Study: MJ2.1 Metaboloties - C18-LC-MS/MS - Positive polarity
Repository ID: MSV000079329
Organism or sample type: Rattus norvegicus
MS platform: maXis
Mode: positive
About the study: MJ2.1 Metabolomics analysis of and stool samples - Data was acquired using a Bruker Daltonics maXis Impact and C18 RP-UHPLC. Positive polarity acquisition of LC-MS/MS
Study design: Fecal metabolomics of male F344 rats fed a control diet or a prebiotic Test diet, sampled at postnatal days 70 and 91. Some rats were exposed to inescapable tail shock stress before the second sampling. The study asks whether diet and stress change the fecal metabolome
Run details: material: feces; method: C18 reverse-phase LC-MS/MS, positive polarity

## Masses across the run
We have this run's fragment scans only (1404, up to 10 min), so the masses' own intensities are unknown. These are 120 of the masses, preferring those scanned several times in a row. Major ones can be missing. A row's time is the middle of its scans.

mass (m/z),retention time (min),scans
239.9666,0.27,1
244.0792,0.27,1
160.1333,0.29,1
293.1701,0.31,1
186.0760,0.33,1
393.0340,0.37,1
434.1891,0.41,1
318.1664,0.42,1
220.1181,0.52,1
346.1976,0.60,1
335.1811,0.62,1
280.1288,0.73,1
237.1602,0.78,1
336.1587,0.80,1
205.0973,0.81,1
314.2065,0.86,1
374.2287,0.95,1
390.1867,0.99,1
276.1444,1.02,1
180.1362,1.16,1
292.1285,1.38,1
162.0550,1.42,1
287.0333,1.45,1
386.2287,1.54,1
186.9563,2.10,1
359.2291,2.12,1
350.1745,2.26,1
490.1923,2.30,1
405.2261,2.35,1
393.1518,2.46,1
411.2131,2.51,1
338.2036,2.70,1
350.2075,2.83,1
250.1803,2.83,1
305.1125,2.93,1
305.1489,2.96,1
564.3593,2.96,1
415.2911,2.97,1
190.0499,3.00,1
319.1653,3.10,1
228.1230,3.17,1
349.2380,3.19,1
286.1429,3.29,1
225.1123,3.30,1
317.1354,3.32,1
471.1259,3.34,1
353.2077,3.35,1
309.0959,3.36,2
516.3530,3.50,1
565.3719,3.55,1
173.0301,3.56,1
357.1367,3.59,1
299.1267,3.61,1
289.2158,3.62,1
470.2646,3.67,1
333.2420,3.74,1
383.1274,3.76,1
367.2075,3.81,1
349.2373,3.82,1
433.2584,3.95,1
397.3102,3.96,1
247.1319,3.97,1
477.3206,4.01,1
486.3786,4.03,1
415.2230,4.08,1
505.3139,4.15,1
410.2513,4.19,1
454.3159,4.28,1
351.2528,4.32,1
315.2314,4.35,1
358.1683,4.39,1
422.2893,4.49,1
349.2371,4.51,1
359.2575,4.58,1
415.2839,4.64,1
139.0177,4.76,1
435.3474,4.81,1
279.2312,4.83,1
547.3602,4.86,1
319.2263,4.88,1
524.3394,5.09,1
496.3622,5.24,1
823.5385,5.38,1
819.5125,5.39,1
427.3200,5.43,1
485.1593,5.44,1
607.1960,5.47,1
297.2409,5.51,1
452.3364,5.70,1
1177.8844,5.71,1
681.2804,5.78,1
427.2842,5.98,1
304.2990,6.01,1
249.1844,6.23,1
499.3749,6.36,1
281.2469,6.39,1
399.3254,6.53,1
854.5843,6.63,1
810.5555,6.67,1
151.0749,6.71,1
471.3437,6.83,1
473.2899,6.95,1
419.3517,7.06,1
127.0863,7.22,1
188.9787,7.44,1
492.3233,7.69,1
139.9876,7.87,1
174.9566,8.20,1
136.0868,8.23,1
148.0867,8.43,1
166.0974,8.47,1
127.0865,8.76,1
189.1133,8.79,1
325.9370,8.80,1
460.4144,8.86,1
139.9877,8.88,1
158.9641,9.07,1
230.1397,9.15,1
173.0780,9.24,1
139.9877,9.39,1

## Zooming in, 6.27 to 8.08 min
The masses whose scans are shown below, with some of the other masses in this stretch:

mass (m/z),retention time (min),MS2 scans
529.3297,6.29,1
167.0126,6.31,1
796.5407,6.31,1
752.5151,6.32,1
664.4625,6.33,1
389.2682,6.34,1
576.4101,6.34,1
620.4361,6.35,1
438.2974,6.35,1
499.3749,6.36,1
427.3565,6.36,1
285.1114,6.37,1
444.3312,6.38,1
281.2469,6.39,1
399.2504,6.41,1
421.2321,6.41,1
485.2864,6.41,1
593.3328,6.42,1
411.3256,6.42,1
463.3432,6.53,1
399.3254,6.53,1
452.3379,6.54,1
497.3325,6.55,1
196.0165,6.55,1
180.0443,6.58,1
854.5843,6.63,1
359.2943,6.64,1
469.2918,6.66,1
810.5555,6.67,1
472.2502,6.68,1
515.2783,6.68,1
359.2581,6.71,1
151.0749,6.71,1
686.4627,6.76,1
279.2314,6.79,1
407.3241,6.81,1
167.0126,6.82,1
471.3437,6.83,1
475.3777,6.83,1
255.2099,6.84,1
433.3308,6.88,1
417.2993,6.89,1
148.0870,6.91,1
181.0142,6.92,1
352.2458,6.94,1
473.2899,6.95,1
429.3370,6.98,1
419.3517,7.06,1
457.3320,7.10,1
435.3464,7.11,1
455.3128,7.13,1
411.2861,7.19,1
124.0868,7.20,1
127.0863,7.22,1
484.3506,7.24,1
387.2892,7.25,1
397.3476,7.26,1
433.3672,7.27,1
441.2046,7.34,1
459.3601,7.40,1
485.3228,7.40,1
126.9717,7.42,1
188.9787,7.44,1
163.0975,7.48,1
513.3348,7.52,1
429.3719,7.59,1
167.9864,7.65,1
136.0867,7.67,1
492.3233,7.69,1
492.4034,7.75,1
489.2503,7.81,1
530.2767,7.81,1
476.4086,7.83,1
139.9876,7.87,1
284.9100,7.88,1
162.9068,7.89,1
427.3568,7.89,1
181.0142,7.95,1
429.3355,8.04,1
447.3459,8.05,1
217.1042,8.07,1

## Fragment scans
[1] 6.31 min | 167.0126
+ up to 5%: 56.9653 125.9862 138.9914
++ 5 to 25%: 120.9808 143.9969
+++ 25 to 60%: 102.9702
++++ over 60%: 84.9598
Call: Likely inorganic or metal-containing ion. Confidence 0.80.

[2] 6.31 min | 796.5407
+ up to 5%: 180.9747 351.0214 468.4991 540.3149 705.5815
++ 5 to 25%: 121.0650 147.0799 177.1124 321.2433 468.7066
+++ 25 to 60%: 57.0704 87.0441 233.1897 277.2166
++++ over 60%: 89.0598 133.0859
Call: Likely formula C40H74O14 ([M+NH4]+, ion C40H78NO14+). Confidence 0.95. Likely class: Benzene and substituted derivatives.
Candidates for C40H74O14 [M+NH4]+, with the chance of each:
  Triton X-100.13, CC(C)(C)CC(C)(C)c1ccc(OCCOCCOCCOCCOCCOCCOCCOCCOCCOCCOCCOCCOCCO)cc1, p=0.48
  CCCCCCCCc1ccc(OCCOCCOCCOCCOCCOCCOCCOCCOCCOCCOCCOCCOCCO)cc1, p=0.15
  other, p=0.37
Annotated peaks:
  321.2433: C20H33O3+
  277.2166: C18H29O2+
  233.1897: C16H25O+
  177.1124: C8H17O4+
  147.0799: C10H11O+
  133.0859: C6H13O3+
  121.0650: C8H9O+
  89.0598: C4H9O2+
  87.0441: C4H7O2+
  57.0704: C4H9+

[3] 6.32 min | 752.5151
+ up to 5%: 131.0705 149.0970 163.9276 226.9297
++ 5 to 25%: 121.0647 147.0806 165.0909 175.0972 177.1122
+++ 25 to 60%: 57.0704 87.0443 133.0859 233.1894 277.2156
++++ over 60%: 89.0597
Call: [M+NH4]+ of C38H70O13, probably CC(C)(C)CC(C)(C)c1ccc(OCCOCCOCCOCCOCCOCCOCCOCCOCCOCCOCCOCCO)cc1. Confidence 0.75.
Candidates for C38H70O13 [M+NH4]+, with the chance of each:
  CC(C)(C)CC(C)(C)c1ccc(OCCOCCOCCOCCOCCOCCOCCOCCOCCOCCOCCOCCO)cc1, p=0.75
  CCCCCCCCc1ccc(OCCOCCOCCOCCOCCOCCOCCOCCOCCOCCOCCOCCO)cc1, p=0.04
  other, p=0.21
Annotated peaks:
  277.2156: C18H29O2+ from *CCOCCOc1ccc(C(C)(C)CC(C)(C)C)cc1
  233.1894: C16H25O+ from *CCOc1ccc(C(C)(C)CC(C)(C)C)cc1
  177.1122: C8H17O4+ from *CCOCCOCCOCCO
  175.0972: C8H15O4+
  165.0909: C10H13O2+
  149.0970: C10H13O+
  147.0806: C10H11O+
  133.0859: C6H13O3+ from *CCOCCOCCO
  131.0705: C6H11O3+
  121.0647: C8H9O+
  89.0597: C4H9O2+ from *CCOCCO
  87.0443: C4H7O2+
  57.0704: C4H9+ from *C(C)(C)C

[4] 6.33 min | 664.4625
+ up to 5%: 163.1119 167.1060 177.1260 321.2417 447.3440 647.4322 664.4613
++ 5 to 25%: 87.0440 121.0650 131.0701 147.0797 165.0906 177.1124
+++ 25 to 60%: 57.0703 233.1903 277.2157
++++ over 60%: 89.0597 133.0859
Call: Level 3: related to the [M+NH4]+ ion of Nonoxynol-9, CCCCCCCCCc1ccc(OCCOCCOCCOCCOCCOCCOCCOCCOCCO)cc1, with +CH2O (+30.0106 Da). Ion C34H66NO11+, neutral C34H62O11. The scaffold is a hypothesis.
Annotated peaks:
  664.4613: C34H66NO11+ precursor
  321.2417: C20H33O3+
  277.2157: C18H29O2+
  177.1124: C8H17O4+
  165.0906: C10H13O2+
  163.1119: C11H15O+
  147.0797: C10H11O+
  133.0859: C6H13O3+
  131.0701: C6H11O3+
  121.0650: C8H9O+
  89.0597: C4H9O2+
  87.0440: C4H7O2+
  57.0703: C4H9+

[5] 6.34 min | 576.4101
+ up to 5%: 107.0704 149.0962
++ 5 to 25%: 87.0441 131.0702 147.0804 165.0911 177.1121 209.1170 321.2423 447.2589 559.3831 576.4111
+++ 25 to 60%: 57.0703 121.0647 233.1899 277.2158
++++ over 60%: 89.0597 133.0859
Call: [M+NH4]+ of C30H54O9; best candidate, uncertain: Anapoe-X-114, CC(C)(C)CC(C)(C)c1ccc(OCCOCCOCCOCCOCCOCCOCCOCCO)cc1. Confidence 0.54.
Candidates for C30H54O9 [M+NH4]+, with the chance of each:
  Anapoe-X-114, CC(C)(C)CC(C)(C)c1ccc(OCCOCCOCCOCCOCCOCCOCCOCCO)cc1, p=0.54
  CCCCCCCCc1ccc(OCCOCCOCCOCCOCCOCCOCCOCCO)cc1, p=0.11
  other, p=0.35
Annotated peaks:
  576.4111: C30H58NO9+ precursor
  559.3831: C30H55O9+ (loss of NH3)
  447.2589: C22H39O9+
  277.2158: C18H29O2+
  233.1899: C16H25O+
  209.1170: C12H17O3+
  177.1121: C8H17O4+
  165.0911: C10H13O2+
  149.0962: C10H13O+
  147.0804: C10H11O+
  133.0859: C6H13O3+
  131.0702: C6H11O3+
  121.0647: C8H9O+
  89.0597: C4H9O2+
  87.0441: C4H7O2+
  57.0703: C4H9+

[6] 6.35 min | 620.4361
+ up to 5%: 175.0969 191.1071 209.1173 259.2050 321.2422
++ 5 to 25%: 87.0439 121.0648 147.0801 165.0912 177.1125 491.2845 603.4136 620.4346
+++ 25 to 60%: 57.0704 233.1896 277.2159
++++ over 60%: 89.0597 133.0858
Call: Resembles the [M+NH4]+ spectrum of Nonoxynol-9 (CCCCCCCCCc1ccc(OCCOCCOCCOCCOCCOCCOCCOCCOCCO)cc1, m/z 634.4525); the precursor differs by -CH2. Likely C32H58O10, observed as [M+NH4]+. Most simply one CH2 fewer (demethylated form or lower homolog), position undetermined. The formula is firmer than the structure.
Annotated peaks:
  620.4346: C32H62NO10+ precursor
  491.2845: C24H43O10+
  321.2422: C20H33O3+
  277.2159: C18H29O2+
  259.2050: C18H27O+
  233.1896: C16H25O+
  209.1173: C12H17O3+
  191.1071: C12H15O2+
  177.1125: C8H17O4+
  175.0969: C8H15O4+
  165.0912: C10H13O2+
  147.0801: C10H11O+
  133.0858: C6H13O3+
  121.0648: C8H9O+
  89.0597: C4H9O2+
  87.0439: C4H7O2+
  57.0704: C4H9+

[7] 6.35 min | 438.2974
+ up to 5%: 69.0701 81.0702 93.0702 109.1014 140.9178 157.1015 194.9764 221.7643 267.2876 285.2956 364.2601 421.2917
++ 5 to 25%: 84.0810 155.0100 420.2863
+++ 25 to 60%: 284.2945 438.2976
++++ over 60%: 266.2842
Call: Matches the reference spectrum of LPE O-16:1: C21H44NO6P, ion [M+H]+.
Annotated peaks:
  438.2976: C21H45NO6P+ precursor
  420.2863: C21H43NO5P+ (loss of H2O)
  364.2601: C18H39NO4P+ (loss of C3H6O2)
  284.2945: C18H38NO+
  266.2842: C18H36N+
  155.0100: C3H8O5P+
  84.0810: C5H10N+
  81.0702: C6H9+

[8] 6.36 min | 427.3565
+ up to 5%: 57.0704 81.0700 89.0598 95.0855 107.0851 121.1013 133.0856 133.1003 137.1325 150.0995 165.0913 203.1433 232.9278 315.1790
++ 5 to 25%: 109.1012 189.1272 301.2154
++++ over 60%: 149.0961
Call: Likely formula C29H46O2 ([M+H]+, ion C29H47O2+). Confidence 0.83.
Candidates for C29H46O2 [M+H]+, with the chance of each:
  CC(C)=CCCC(C)=CCCC(C)CCCC1(C)CCc2c(C)c(O)c(C)c(C)c2O1, p=0.14
  CC(=CCCC1(C)CCc2c(C)cc(C)c(C)c2O1)CCC=C(C)CCCC(C)CO (in silico), p=0.09
  other, p=0.77
Annotated peaks:
  301.2154: C20H29O2+
  189.1272: C13H17O+
  149.0961: C10H13O+
  109.1012: C8H13+

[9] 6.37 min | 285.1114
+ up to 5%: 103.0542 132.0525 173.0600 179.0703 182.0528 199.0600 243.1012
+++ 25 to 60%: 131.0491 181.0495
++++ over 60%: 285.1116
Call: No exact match. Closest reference: Pinocembrin, O=C1CC(c2ccccc2)Oc2cc(O)cc(O)c21 ([M+H]+ 257.0808), shifted by +28.0313 (+C2H4). Formula C17H16O4, [M+H]+.
Annotated peaks:
  285.1116: C17H17O4+ precursor
  243.1012: C15H15O3+ (loss of C2H2O)
  181.0495: C9H9O4+
  179.0703: C10H11O3+
  173.0600: C11H9O2+
  131.0491: C9H7O+
  103.0542: C8H7+

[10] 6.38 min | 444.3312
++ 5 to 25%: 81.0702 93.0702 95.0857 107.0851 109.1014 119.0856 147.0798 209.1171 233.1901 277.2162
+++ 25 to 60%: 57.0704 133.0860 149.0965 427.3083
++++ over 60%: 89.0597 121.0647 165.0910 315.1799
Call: [M+NH4]+ of C24H42O6, probably CC(C)(C)CC(C)(C)c1ccc(OCCOCCOCCOCCOCCO)cc1. Confidence 0.76.
Candidates for C24H42O6 [M+NH4]+, with the chance of each:
  CC(C)(C)CC(C)(C)c1ccc(OCCOCCOCCOCCOCCO)cc1, p=0.76
  other, p=0.24
Annotated peaks:
  315.1799: C16H27O6+ from *c1ccc(OCCOCCOCCOCCOCCO)cc1
  233.1901: C16H25O+ from *CCOc1ccc(C(C)(C)CC(C)(C)C)cc1
  209.1171: C12H17O3+
  165.0910: C10H13O2+
  149.0965: C10H13O+
  147.0798: C10H11O+
  121.0647: C8H9O+
  119.0856: C9H11+
  109.1014: C8H13+
  107.0851: C8H11+
  95.0857: C7H11+
  93.0702: C7H9+
  81.0702: C6H9+
  57.0704: C4H9+ from *C(C)(C)C

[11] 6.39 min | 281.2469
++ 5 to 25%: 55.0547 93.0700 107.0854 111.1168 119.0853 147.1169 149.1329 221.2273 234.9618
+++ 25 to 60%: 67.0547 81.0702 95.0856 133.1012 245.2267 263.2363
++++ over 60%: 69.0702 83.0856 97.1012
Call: Ion formula C18H33O2+; adduct and structure open. Confidence 1.00.
Annotated peaks:
  263.2363: C18H31O+ (loss of H2O)
  245.2267: C18H29+ (loss of 2 H2O)
  221.2273: C16H29+ (loss of C2H4O2)
  149.1329: C11H17+
  147.1169: C11H15+
  133.1012: C10H13+
  119.0853: C9H11+
  111.1168: C8H15+
  107.0854: C8H11+
  97.1012: C7H13+
  95.0856: C7H11+
  93.0700: C7H9+
  83.0856: C6H11+
  81.0702: C6H9+
  69.0702: C5H9+
  67.0547: C5H7+
  55.0547: C4H7+

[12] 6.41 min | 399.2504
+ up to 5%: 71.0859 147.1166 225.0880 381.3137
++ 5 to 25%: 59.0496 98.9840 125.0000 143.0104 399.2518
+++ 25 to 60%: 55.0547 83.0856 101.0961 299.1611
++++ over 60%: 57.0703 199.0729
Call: Best structure, with high confidence: Tri(butoxyethyl)phosphate, CCCCOCCOP(=O)(OCCOCCCC)OCCOCCCC (C18H39O7P, [M+H]+). Confidence 0.97. Likely class: Organic phosphoric acids and derivatives.
Candidates for C18H39O7P [M+H]+, with the chance of each:
  Tri(butoxyethyl)phosphate, CCCCOCCOP(=O)(OCCOCCCC)OCCOCCCC, p=0.97
  other, p=0.03
Annotated peaks:
  399.2518: C18H40O7P+ precursor
  299.1611: C12H28O6P+ from *OP(=O)(OCCOCCCC)OCCOCCCC
  199.0729: C6H16O5P+
  143.0104: C2H8O5P+
  125.0000: C2H6O4P+
  101.0961: C6H13O+ from *CCOCCCC
  98.9840: H4O4P+
  83.0856: C6H11+
  59.0496: C3H7O+
  57.0703: C4H9+ from *CCCC
  55.0547: C4H7+

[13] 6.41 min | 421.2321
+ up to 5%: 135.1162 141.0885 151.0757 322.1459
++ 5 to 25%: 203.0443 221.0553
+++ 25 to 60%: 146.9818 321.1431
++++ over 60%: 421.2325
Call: Appears at about the same time as scan 12, and together they fit one molecule, C18H39O7P, as [M+H]+ there and [M+Na]+ here. The ion is then C18H39NaO7P+.
Candidates for C18H39O7P [M+Na]+, with the chance of each:
  Tri(butoxyethyl)phosphate, CCCCOCCOP(=O)(OCCOCCCC)OCCOCCCC, p=0.17
  other, p=0.83
Annotated peaks:
  421.2325: C18H39NaO7P+ precursor
  321.1431: C12H27NaO6P+
  221.0553: C6H15NaO5P+
  203.0443: C6H13NaO4P+
  146.9818: C2H5NaO4P+
  141.0885: C6H14NaO2+

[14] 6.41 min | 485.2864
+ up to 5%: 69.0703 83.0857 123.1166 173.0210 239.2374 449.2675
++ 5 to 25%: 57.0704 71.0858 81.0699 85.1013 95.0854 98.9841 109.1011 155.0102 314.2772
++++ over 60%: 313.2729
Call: Level 3: C22H45O9P | [M+H]+ | LPG 16:0 or isomer. The spectrum gives chain length, not branching or attachment site.
Annotated peaks:
  449.2675: C22H42O7P+ (loss of 2 H2O)
  313.2729: C19H37O3+
  239.2374: C16H31O+
  173.0210: C3H10O6P+
  155.0102: C3H8O5P+
  109.1011: C8H13+

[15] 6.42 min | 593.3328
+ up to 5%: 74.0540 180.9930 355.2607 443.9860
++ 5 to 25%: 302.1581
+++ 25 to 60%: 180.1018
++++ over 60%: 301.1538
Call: Ion formula C33H45N4O6+; adduct and structure open. Confidence 1.00.
Annotated peaks:
  301.1538: C17H21N2O3+
  180.1018: C10H14NO2+

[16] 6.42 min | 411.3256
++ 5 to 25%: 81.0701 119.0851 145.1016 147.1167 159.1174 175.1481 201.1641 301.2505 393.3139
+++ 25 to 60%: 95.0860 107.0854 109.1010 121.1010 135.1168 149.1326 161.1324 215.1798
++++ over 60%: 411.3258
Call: Ion formula C28H43O2+; adduct and structure open. Confidence 1.00. Likely class: Steroids and steroid derivatives.
Annotated peaks:
  411.3258: C28H43O2+ precursor
  393.3139: C28H41O+ (loss of H2O)
  215.1798: C16H23+
  201.1641: C15H21+
  175.1481: C13H19+
  161.1324: C12H17+
  159.1174: C12H15+
  149.1326: C11H17+
  147.1167: C11H15+
  145.1016: C11H13+
  135.1168: C10H15+
  121.1010: C9H13+
  119.0851: C9H11+
  109.1010: C8H13+
  107.0854: C8H11+
  95.0860: C7H11+
  81.0701: C6H9+

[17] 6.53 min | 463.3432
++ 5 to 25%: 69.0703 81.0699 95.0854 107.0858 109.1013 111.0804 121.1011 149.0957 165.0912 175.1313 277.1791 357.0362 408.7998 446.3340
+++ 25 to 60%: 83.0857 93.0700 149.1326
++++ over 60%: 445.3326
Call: Ion formula C28H47O5+; adduct and structure open. Confidence 1.00.
Annotated peaks:
  445.3326: C28H45O4+ (loss of H2O)
  277.1791: C17H25O3+
  165.0912: C10H13O2+
  149.1326: C11H17+
  149.0957: C10H13O+
  121.1011: C9H13+
  111.0804: C7H11O+
  109.1013: C8H13+
  107.0858: C8H11+
  95.0854: C7H11+
  93.0700: C7H9+
  83.0857: C6H11+
  81.0699: C6H9+
  69.0703: C5H9+

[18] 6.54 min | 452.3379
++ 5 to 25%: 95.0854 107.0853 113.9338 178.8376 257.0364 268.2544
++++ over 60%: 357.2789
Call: Likely formula C26H42O5 ([M+NH4]+, ion C26H46NO5+). This scan alone may not settle the call. Confidence 0.86.
Candidates for C26H42O5 [M+NH4]+, with the chance of each:
  CC(=O)OC1CC2CC(O)CCC2(C)C2CCC3(C)C(C(C)CCC(=O)O)CCC3C12, p=0.10
  CC(=O)OC1CCC2(C)C(CCC3C2CC(O)C2(C)C(C(C)CCC(=O)O)CCC32)C1, p=0.09
  CC(=O)OC1CCC2(C)C(C1)CC(O)C1C2CCC2(C)C(C(C)CCC(=O)O)CCC12, p=0.08
  CC(=O)OC1CC2C(CCC3CC(O)CCC32C)C2CCC(C(C)CCC(=O)O)C12C, p=0.05
  other, p=0.68
Annotated peaks:
  357.2789: C24H37O2+
  107.0853: C8H11+
  95.0854: C7H11+

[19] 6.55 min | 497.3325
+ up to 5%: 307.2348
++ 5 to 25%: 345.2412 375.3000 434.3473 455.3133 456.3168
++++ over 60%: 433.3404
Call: Ranked ion formulas (unconfirmed): C25H45N4O6+, score 0.09.

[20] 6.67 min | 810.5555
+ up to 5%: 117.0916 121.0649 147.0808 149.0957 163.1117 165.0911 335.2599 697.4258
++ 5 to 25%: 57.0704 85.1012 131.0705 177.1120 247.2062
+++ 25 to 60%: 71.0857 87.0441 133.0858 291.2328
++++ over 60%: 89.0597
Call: [M+NH4]+ of C41H76O14; a weak lead is CCCCCCCCCc1ccc(OCCOCCOCCOCCOCCOCCOCCOCCOCCOCCOCCOCCOCCO)cc1 or something close to it. Confidence 0.52.
Candidates for C41H76O14 [M+NH4]+, with the chance of each:
  CCCCCCCCCc1ccc(OCCOCCOCCOCCOCCOCCOCCOCCOCCOCCOCCOCCOCCO)cc1, p=0.23
  CCCCCCC(C)(C)c1ccc(OCCOCCOCCOCCOCCOCCOCCOCCOCCOCCOCCOCCOCCO)cc1, p=0.05
  CCC(C)CCC(CC)c1ccc(OCCOCCOCCOCCOCCOCCOCCOCCOCCOCCOCCOCCOCCO)cc1, p=0.05
  CCCCCC(C)(CC)c1ccc(OCCOCCOCCOCCOCCOCCOCCOCCOCCOCCOCCOCCOCCO)cc1, p=0.03
  other, p=0.64
Annotated peaks:
  291.2328: C19H31O2+
  247.2062: C17H27O+
  177.1120: C8H17O4+
  133.0858: C6H13O3+
  131.0705: C6H11O3+
  121.0649: C8H9O+
  89.0597: C4H9O2+
  87.0441: C4H7O2+
  85.1012: C6H13+
  71.0857: C5H11+
  57.0704: C4H9+

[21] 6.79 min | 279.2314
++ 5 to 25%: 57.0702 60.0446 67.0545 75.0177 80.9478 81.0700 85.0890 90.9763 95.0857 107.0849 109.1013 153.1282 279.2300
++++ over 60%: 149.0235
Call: Ion formula C18H31O2+; adduct and structure open. Some main peaks are unassigned, so the spectrum may be mixed.

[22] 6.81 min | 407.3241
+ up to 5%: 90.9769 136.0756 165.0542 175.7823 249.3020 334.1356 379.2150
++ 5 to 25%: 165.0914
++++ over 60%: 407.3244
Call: Fragments with one fitting formula: 165.0914 C10H13O2+, 136.0756 C8H10NO+.

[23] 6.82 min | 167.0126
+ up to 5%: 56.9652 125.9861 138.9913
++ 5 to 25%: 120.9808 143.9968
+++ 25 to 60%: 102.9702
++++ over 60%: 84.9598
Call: Likely inorganic or metal-containing ion. Confidence 0.80.

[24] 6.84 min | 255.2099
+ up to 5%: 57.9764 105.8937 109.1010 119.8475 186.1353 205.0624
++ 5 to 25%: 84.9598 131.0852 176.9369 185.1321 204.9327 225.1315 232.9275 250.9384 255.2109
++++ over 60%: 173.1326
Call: Best ion formula, uncertain: C19H27+. This scan alone may not settle the call. Confidence 0.87.
Candidates, with the chance of each:
  C=C1CCCC2(C)c3ccc(C(C)C)cc3CCC12 as [M+H]+, p=0.29
  18-Norabieta-8,11,13-trien-4-ol, CC(C)c1ccc2c(c1)CCC1C(C)(O)CCCC21C as [M+H-H2O]+, p=0.23
  C=C1CCC(C)C2c3ccc(C(C)C)cc3CCC12 as [M+H]+, p=0.05
  CC1=CCC2(C)c3ccc(C(C)C)cc3CCC2C1 as [M+H]+, p=0.04
  other, p=0.39
Annotated peaks:
  255.2109: C19H27+ precursor
  185.1321: C14H17+ (loss of C5H10)
  173.1326: C13H17+ (loss of C6H10)
  131.0852: C10H11+
  109.1010: C8H13+

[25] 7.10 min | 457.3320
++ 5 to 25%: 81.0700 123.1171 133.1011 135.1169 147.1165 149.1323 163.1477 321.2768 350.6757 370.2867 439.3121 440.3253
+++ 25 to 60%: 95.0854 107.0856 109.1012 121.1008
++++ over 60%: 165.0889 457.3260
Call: Fragments with one fitting formula: 163.1477 C12H19+, 149.1323 C11H17+, 147.1165 C11H15+, 135.1169 C10H15+, 133.1011 C10H13+, 123.1171 C9H15+, 121.1008 C9H13+, 109.1012 C8H13+, 107.0856 C8H11+, 95.0854 C7H11+, 81.0700 C6H9+.

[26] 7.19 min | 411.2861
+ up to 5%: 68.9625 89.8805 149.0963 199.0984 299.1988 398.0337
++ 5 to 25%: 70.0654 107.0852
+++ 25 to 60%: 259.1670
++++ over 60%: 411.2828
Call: Fragments with one fitting formula: 149.0963 C10H13O+, 107.0852 C8H11+, 70.0654 C4H8N+.

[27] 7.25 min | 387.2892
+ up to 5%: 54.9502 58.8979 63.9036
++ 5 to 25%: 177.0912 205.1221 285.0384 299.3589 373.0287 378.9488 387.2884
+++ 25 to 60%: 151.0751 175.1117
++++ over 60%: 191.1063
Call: Best ion formula, uncertain: C25H39O3+. Confidence 0.89.
Candidates, with the chance of each:
  11'-Carboxy-gamma-chromanol, Cc1c(O)cc2c(c1C)OC(C)(CCCC(C)CCCC(C)CCC(=O)O)CC2 as [M+H-H2O]+, p=0.25
  CC(=O)C(C)CCCC(C)=CCCC1(C)CCc2c(C)c(O)c(C)c(C)c2O1 as [M+H]+, p=0.06
  other, p=0.69
Annotated peaks:
  387.2884: C25H39O3+ precursor
  205.1221: C13H17O2+
  191.1063: C12H15O2+
  177.0912: C11H13O2+
  175.1117: C12H15O+
  151.0751: C9H11O2+

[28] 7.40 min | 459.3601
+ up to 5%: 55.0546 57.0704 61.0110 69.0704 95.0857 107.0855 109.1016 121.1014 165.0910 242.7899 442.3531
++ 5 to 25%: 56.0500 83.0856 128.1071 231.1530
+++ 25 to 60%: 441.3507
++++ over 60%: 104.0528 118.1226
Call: Likely formula C25H50N2O3S ([M+H]+, ion C25H51N2O3S+). Confidence 0.86.
Candidates for C25H50N2O3S [M+H]+, with the chance of each:
  CCCCCCCCCCCCCC(=O)NC(CCSC)C(=O)NC(CO)CC(C)C (in silico), p=0.10
  other, p=0.90
Annotated peaks:
  441.3507: C25H49N2O2S+ (loss of H2O)
  231.1530: C11H23N2OS+
  128.1071: C7H14NO+
  118.1226: C6H16NO+
  109.1016: C8H13+
  104.0528: C4H10NS+
  95.0857: C7H11+
  83.0856: C6H11+
  56.0500: C3H6N+

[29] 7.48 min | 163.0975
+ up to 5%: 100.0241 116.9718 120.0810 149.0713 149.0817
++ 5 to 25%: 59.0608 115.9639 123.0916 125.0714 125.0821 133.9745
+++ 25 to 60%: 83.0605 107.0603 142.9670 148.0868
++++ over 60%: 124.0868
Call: Best ion formula, uncertain: C8H11N4+. Confidence 0.73.
Annotated peaks:
  149.0817: C7H9N4+ (loss of CH2)
  125.0821: C5H9N4+ (loss of C3H2)
  124.0868: C6H10N3+ (loss of C2HN)
  123.0916: C7H11N2+ (loss of CN2)
  107.0603: C6H7N2+ (loss of C2H4N2)
  83.0605: C4H7N2+ (loss of C4H4N2)
  59.0608: C2H7N2+

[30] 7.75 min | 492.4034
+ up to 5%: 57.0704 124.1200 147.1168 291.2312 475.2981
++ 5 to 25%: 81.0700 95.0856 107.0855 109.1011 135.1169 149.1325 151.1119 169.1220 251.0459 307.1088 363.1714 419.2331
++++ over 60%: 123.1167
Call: Likely formula C30H50O4 ([M+NH4]+, ion C30H54NO4+). Confidence 0.82.
Annotated peaks:
  169.1220: C10H17O2+
  151.1119: C10H15O+
  149.1325: C11H17+
  135.1169: C10H15+
  123.1167: C9H15+
  109.1011: C8H13+
  107.0855: C8H11+
  95.0856: C7H11+
  81.0700: C6H9+

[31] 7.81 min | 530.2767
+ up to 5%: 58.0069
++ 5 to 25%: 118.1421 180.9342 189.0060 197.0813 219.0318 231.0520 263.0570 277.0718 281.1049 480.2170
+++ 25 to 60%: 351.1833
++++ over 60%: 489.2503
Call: Ranked ion formulas (unconfirmed): C26H44NO8S+, score 0.14.

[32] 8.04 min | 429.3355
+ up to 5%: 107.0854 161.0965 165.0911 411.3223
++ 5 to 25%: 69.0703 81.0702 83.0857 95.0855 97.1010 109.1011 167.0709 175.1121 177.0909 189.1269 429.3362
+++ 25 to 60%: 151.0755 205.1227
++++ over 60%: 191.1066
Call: Ion formula C28H45O3+; adduct and structure open. Confidence 1.00.
Annotated peaks:
  429.3362: C28H45O3+ precursor
  205.1227: C13H17O2+
  191.1066: C12H15O2+
  189.1269: C13H17O+
  177.0909: C11H13O2+
  175.1121: C12H15O+
  167.0709: C9H11O3+
  165.0911: C10H13O2+
  161.0965: C11H13O+
  151.0755: C9H11O2+
  109.1011: C8H13+
  97.1010: C7H13+
  95.0855: C7H11+
  83.0857: C6H11+
  81.0702: C6H9+
  69.0703: C5H9+

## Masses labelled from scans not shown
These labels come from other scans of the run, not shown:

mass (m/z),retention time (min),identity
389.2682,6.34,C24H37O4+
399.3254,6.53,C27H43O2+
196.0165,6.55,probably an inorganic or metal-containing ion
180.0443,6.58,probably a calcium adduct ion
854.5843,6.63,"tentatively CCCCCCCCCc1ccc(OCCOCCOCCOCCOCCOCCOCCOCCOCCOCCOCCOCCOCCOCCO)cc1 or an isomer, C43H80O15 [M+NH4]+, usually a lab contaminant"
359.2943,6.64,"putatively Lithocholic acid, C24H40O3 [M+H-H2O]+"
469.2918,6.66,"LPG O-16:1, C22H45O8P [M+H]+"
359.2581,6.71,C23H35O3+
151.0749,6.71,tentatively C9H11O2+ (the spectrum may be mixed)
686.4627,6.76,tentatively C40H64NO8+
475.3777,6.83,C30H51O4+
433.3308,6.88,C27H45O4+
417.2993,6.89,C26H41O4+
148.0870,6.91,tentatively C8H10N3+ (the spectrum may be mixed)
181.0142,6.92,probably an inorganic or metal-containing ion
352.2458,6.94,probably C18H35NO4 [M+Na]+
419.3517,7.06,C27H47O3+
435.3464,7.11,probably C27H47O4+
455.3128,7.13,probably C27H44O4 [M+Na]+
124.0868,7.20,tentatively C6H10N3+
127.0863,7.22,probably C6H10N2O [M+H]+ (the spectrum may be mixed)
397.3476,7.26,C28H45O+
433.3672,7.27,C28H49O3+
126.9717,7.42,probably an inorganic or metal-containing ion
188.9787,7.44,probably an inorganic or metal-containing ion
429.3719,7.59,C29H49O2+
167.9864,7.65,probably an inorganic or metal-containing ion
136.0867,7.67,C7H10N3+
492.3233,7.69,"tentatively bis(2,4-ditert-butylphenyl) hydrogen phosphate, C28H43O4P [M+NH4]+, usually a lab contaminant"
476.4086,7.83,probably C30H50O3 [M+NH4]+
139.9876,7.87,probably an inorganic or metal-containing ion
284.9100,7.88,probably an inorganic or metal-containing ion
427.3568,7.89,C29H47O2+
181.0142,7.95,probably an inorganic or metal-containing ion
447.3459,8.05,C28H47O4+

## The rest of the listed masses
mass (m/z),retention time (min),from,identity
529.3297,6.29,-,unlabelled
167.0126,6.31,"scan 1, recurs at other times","probably an inorganic or metal-containing ion (perhaps background, or a peak's tail)"
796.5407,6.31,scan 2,"probably C40H74O14 [M+NH4]+, in a PEG-type series, so probably a contaminant"
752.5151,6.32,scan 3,"likely CC(C)(C)CC(C)(C)c1ccc(OCCOCCOCCOCCOCCOCCOCCOCCOCCOCCOCCOCCO)cc1, C38H70O13 [M+NH4]+, usually a lab contaminant"
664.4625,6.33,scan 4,"probably C34H62O11 [M+NH4]+, in a PEG-type series, so probably a contaminant"
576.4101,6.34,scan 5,"tentatively Anapoe-X-114, C30H54O9 [M+NH4]+, usually a lab contaminant"
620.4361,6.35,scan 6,"probably C32H58O10 [M+NH4]+, in a PEG-type series, so probably a contaminant"
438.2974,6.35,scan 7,"putatively LPE O-16:1, C21H44NO6P [M+H]+"
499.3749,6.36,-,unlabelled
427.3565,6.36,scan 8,probably C29H46O2 [M+H]+
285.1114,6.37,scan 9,probably C17H16O4 [M+H]+
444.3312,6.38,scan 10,"likely CC(C)(C)CC(C)(C)c1ccc(OCCOCCOCCOCCOCCO)cc1, C24H42O6 [M+NH4]+, usually a lab contaminant"
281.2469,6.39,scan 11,C18H33O2+
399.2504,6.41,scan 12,"Tri(butoxyethyl)phosphate, C18H39O7P [M+H]+, usually a lab contaminant"
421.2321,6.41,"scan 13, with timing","probably [M+Na]+ of the molecule that gives 399.2504 (Tri(butoxyethyl)phosphate), usually a lab contaminant"
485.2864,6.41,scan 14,"tentatively LPG 16:0 or an isomer, C22H45O9P [M+H]+"
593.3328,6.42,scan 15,C33H45N4O6+
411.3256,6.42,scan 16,C28H43O2+
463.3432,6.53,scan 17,C28H47O5+
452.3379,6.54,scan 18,probably C26H42O5 [M+NH4]+
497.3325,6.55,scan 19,unlabelled
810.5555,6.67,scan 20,"tentatively CCCCCCCCCc1ccc(OCCOCCOCCOCCOCCOCCOCCOCCOCCOCCOCCOCCOCCO)cc1 or an isomer, C41H76O14 [M+NH4]+, usually a lab contaminant"
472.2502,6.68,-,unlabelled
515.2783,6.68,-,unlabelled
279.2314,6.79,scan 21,probably C18H31O2+ (the spectrum may be mixed)
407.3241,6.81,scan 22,unlabelled
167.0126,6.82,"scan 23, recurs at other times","probably an inorganic or metal-containing ion (perhaps background, or a peak's tail)"
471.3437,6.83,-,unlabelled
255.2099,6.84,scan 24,tentatively C19H27+
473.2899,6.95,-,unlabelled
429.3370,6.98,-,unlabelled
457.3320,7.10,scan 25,unlabelled
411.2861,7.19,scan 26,unlabelled
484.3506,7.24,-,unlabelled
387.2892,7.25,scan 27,tentatively C25H39O3+
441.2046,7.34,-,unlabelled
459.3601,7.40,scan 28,probably C25H50N2O3S [M+H]+
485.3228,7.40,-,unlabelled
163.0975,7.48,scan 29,tentatively C8H11N4+
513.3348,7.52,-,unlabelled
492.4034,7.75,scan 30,probably C30H50O4 [M+NH4]+
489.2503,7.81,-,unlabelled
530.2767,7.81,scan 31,unlabelled
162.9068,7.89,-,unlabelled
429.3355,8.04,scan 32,C28H45O3+
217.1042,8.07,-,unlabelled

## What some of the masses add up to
- At 6.41 min, 2 masses probably come from one molecule, Tri(butoxyethyl)phosphate (C18H39O7P), usually a lab contaminant: 399.2504 [M+H]+ and 421.2321 [M+Na]+.